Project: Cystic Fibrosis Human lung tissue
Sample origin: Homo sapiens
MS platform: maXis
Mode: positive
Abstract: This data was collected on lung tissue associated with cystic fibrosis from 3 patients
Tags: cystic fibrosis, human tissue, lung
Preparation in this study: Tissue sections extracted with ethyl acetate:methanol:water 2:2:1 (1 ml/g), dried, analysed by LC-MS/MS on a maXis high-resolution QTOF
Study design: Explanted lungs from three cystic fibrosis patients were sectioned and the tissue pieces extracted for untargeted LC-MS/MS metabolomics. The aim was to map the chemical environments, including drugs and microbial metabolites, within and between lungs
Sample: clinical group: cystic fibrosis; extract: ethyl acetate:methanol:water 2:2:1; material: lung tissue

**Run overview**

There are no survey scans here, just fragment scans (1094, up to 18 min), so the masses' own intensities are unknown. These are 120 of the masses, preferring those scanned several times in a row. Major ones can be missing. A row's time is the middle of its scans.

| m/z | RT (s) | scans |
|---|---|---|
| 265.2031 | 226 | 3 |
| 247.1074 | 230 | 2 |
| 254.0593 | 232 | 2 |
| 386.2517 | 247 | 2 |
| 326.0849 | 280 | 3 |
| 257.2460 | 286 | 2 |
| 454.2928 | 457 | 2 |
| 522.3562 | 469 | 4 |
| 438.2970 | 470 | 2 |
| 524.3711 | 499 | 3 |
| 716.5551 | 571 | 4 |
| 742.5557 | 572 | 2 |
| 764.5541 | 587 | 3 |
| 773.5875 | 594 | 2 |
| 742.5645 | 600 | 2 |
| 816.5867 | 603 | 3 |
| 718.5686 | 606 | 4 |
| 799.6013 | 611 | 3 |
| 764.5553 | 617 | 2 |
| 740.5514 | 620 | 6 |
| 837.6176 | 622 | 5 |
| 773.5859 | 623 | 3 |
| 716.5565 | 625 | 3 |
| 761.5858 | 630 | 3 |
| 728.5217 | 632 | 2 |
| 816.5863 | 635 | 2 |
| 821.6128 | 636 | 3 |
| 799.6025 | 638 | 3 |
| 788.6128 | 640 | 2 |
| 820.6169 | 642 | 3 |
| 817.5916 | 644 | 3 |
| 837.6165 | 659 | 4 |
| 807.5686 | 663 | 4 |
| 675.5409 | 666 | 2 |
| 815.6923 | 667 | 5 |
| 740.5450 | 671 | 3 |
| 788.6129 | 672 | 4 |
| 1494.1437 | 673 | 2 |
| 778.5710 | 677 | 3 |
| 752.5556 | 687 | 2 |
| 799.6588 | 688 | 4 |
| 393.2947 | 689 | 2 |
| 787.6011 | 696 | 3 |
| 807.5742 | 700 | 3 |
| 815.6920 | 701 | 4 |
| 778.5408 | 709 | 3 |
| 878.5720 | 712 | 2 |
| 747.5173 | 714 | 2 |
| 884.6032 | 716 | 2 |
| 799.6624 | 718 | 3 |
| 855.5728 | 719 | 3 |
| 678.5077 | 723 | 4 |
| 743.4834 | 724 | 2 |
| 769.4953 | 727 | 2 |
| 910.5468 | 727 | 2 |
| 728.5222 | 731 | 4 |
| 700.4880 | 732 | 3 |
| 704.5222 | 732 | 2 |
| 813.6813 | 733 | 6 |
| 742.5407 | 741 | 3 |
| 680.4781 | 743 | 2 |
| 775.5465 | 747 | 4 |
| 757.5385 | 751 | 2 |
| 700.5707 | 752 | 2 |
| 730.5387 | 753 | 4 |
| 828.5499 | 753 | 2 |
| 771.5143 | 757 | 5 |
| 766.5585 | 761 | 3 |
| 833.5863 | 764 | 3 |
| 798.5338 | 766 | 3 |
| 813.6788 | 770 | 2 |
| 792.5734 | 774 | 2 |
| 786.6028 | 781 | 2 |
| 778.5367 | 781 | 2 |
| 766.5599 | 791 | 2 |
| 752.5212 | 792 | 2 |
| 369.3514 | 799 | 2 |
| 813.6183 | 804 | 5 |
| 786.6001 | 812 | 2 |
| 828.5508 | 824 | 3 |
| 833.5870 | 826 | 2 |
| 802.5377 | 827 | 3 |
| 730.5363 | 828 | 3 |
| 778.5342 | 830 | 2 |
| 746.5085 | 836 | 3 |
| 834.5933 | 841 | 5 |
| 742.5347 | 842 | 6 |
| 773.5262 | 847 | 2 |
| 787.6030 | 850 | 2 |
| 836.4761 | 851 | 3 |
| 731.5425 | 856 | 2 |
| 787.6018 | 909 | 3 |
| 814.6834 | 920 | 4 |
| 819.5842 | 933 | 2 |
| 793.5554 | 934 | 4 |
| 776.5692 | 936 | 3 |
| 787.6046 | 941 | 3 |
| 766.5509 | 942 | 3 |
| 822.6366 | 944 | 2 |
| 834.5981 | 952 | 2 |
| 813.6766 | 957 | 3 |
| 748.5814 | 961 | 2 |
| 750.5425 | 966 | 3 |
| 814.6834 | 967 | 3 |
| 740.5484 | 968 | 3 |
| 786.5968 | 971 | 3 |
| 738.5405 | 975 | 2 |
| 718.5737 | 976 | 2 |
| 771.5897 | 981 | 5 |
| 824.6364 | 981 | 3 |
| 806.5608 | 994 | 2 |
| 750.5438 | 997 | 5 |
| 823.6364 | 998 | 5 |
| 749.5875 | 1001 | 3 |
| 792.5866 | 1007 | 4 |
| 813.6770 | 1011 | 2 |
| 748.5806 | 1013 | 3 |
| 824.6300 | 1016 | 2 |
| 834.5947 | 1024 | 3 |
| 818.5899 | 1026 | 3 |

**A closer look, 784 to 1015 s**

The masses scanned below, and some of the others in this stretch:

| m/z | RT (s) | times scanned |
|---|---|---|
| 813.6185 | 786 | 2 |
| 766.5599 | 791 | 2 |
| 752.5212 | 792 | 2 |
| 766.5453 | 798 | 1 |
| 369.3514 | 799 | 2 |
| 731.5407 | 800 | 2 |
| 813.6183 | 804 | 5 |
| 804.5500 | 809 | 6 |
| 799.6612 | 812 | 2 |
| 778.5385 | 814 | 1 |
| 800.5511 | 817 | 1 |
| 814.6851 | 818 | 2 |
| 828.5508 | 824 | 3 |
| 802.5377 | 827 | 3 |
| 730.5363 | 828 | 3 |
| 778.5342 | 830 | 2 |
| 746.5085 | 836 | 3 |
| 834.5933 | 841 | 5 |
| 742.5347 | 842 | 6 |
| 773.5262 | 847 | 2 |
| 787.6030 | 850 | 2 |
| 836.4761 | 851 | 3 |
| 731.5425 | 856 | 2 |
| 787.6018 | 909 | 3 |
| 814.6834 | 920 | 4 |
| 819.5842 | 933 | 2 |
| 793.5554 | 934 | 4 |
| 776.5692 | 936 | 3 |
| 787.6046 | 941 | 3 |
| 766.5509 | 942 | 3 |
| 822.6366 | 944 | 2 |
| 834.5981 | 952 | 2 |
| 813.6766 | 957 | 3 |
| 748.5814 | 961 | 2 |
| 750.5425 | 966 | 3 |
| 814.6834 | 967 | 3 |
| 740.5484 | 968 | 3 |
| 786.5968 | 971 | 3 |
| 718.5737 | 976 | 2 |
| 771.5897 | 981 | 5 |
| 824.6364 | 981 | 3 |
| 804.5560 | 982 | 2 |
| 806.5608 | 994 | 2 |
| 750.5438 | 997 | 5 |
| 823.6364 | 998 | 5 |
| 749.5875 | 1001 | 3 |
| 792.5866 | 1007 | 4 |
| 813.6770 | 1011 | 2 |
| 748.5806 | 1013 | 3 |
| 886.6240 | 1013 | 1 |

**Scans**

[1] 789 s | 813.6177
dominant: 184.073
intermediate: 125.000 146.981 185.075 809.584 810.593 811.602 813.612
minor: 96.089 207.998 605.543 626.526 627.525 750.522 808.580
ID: Probably PC 38:3, C46H86NO8P, as [M+H]+. What was isolated is the M+1 isotope of that ion. (p = 0.78)

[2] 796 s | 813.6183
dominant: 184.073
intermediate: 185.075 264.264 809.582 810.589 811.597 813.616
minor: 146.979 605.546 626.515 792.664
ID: Probably PC 38:3, C46H86NO8P, as [M+H]+. What was isolated is the M+1 isotope of that ion. (p = 0.79)

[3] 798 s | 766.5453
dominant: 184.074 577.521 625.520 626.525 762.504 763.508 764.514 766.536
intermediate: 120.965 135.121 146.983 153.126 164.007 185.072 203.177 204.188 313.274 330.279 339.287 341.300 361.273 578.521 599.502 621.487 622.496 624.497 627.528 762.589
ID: No formula scored well. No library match.

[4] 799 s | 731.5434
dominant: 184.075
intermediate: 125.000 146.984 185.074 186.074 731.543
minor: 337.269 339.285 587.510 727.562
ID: Probably PC 32:2, C40H76NO8P, as [M+H]+. What was isolated is the M+1 isotope of that ion. (p = 0.75)

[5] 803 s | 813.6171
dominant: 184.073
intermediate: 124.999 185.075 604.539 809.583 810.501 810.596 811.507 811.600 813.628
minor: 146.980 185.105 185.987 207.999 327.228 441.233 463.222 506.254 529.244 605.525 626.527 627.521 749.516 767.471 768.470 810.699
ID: Probably PC 38:3, C46H86NO8P, as [M+H]+. What was isolated is the M+1 isotope of that ion. (p = 0.84)

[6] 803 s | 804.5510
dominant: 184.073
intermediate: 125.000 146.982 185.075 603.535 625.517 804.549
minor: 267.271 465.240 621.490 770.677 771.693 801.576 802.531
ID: Probably PC 38:7, C46H78NO8P, as [M+H]+. This scan alone may not settle the call. (p = 0.76)

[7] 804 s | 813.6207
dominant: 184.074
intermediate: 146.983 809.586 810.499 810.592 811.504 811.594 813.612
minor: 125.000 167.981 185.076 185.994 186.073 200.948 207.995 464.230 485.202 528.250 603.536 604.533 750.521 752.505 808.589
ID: Probably PC 38:3, C46H86NO8P, as [M+H]+. What was isolated is the M+1 isotope of that ion. (p = 0.75)

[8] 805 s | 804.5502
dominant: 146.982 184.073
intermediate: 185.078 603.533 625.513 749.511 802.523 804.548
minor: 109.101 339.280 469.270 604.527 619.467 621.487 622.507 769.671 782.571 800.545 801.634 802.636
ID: Probably PC 38:7, C46H78NO8P, as [M+H]+. This scan alone may not settle the call. (p = 0.74)

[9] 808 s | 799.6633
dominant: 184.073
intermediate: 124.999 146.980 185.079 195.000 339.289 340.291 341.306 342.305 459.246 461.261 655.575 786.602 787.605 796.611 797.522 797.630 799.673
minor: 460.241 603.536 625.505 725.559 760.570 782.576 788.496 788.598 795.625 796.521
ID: Probably SM 41:2;O2, C46H91N2O6P, as [M+H]+. (p = 0.76)

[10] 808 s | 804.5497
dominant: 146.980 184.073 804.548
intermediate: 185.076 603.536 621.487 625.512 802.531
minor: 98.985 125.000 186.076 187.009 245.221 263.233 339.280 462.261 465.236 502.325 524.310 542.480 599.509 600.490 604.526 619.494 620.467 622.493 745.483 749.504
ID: Assigned ions: 745.483 C43H70O8P+, 603.536 C39H71O4+. Probably PC 38:7, C46H78NO8P, as [M+H]+. (p = 0.90)

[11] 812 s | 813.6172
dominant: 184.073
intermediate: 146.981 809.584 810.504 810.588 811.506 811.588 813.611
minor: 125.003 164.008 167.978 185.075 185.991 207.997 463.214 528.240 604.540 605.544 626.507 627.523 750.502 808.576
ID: A weak lead: PC 38:3, C46H86NO8P, [M+H]+. What was isolated is the M+1 isotope of that ion. (p = 0.58)

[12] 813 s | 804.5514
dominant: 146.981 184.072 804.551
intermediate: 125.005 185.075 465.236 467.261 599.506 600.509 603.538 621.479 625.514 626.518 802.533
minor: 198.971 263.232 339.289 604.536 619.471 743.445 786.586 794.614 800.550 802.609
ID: Assigned product ions: 603.538 C39H71O4+, 599.506 C39H67O4+, 339.289 C21H39O3+. Probably PC 38:7, C46H78NO8P, as [M+H]+. (p = 0.86)

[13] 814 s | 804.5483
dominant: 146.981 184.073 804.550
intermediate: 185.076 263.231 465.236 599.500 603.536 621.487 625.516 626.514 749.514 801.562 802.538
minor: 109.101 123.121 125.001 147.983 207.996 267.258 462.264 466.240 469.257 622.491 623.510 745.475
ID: Probably PC 38:7, C46H78NO8P, as [M+H]+. This scan alone may not settle the call. (p = 0.88)

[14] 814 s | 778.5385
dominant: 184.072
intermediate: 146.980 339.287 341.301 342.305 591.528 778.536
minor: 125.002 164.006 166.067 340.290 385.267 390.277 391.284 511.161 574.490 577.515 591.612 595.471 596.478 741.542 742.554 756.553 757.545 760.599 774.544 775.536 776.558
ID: Ion C44H77NO8P+, likely [M+H]+ of C44H76NO8P; structure open. This scan alone may not settle the call. (p = 0.78)

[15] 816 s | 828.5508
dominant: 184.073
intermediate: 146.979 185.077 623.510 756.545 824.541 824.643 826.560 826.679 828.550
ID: Probably PC 40:9, C48H78NO8P, as [M+H]+. (p = 0.76)

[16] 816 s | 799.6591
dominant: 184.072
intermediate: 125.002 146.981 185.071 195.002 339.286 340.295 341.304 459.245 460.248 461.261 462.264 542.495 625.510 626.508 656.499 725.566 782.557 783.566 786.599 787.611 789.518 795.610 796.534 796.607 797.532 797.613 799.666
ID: A weak lead: SM 41:2;O2, C46H91N2O6P, [M+H]+. This scan alone may not settle the call. (p = 0.68)

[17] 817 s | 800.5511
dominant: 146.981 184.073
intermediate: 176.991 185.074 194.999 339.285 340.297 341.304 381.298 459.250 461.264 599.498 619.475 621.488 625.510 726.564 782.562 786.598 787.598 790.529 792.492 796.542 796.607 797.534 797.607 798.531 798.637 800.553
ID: Tentative composition C45H80NNaO7P+. Another ion of the same compound would help confirm this. (p = 0.63)

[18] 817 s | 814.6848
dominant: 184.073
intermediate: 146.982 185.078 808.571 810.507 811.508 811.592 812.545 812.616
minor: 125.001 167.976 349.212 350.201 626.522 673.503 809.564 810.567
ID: Tentative composition C47H94N2O6P+. What was isolated is the M+1 isotope of that ion. (p = 0.56)

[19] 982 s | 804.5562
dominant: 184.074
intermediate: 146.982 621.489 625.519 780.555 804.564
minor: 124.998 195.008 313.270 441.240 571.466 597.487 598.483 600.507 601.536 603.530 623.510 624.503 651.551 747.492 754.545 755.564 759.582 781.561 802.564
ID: Ion C46H79NO8P+, likely [M+H]+ of C46H78NO8P; structure open. (p = 0.76) Class: Glycerophospholipids.

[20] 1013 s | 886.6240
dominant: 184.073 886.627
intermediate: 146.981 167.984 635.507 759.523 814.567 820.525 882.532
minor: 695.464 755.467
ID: Fragments: 695.464 C39H68O8P+, 635.507 C42H67O4+. Ion C52H89NO8P+, likely [M+H]+ of C52H88NO8P; structure open. (p = 0.79)

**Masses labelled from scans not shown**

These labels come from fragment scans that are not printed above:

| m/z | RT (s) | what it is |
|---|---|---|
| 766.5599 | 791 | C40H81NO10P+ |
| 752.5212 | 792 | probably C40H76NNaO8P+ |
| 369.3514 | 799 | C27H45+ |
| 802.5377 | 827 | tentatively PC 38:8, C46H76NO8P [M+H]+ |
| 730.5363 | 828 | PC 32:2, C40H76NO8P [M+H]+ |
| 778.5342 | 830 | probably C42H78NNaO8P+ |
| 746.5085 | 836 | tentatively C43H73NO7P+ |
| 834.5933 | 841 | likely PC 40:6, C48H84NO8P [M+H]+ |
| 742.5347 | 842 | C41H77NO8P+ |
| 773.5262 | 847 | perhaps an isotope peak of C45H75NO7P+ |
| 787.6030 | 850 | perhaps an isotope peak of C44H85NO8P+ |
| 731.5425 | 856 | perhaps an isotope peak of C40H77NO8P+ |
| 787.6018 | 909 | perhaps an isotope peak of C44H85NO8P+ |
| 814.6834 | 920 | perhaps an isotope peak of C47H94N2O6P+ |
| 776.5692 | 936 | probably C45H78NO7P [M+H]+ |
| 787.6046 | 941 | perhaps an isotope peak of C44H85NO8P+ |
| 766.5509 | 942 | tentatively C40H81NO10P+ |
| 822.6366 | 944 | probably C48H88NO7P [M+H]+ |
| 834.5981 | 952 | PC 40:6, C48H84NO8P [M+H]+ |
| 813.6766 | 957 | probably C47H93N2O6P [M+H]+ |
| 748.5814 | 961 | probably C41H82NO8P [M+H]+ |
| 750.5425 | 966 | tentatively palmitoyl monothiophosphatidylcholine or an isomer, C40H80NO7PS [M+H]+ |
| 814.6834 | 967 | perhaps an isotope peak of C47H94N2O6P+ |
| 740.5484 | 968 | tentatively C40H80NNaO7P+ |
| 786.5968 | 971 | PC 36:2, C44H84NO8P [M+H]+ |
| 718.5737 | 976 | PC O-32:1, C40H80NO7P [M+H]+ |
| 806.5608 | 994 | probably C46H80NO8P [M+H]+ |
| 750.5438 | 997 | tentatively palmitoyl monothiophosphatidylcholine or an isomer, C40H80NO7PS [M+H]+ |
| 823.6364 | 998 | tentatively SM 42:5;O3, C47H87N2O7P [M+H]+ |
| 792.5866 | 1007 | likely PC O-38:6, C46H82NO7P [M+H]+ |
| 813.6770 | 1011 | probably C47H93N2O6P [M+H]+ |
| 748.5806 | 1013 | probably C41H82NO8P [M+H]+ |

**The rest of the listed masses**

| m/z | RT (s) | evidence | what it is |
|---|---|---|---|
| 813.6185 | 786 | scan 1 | perhaps an isotope peak of C46H87NO8P+ |
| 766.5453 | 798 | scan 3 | no label |
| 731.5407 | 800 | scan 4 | perhaps an isotope peak of C40H77NO8P+ |
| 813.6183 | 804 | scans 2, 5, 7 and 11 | perhaps an isotope peak of C46H87NO8P+ |
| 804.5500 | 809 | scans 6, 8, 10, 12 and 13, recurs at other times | likely PC 38:7, C46H78NO8P [M+H]+ (perhaps background, or a peak's tail) |
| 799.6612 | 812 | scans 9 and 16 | likely SM 41:2;O2, C46H91N2O6P [M+H]+ |
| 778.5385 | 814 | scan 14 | probably C44H76NO8P [M+H]+ |
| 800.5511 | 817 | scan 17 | tentatively C45H80NNaO7P+ |
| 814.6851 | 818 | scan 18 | perhaps an isotope peak of C47H94N2O6P+ |
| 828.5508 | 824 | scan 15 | likely PC 40:9, C48H78NO8P [M+H]+ |
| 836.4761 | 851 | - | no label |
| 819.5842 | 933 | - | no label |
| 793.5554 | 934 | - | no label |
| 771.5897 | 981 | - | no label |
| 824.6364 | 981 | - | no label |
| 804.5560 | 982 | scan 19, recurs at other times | probably C46H78NO8P [M+H]+ (perhaps background, or a peak's tail) |
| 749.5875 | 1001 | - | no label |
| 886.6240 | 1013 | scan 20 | probably C52H88NO8P [M+H]+ |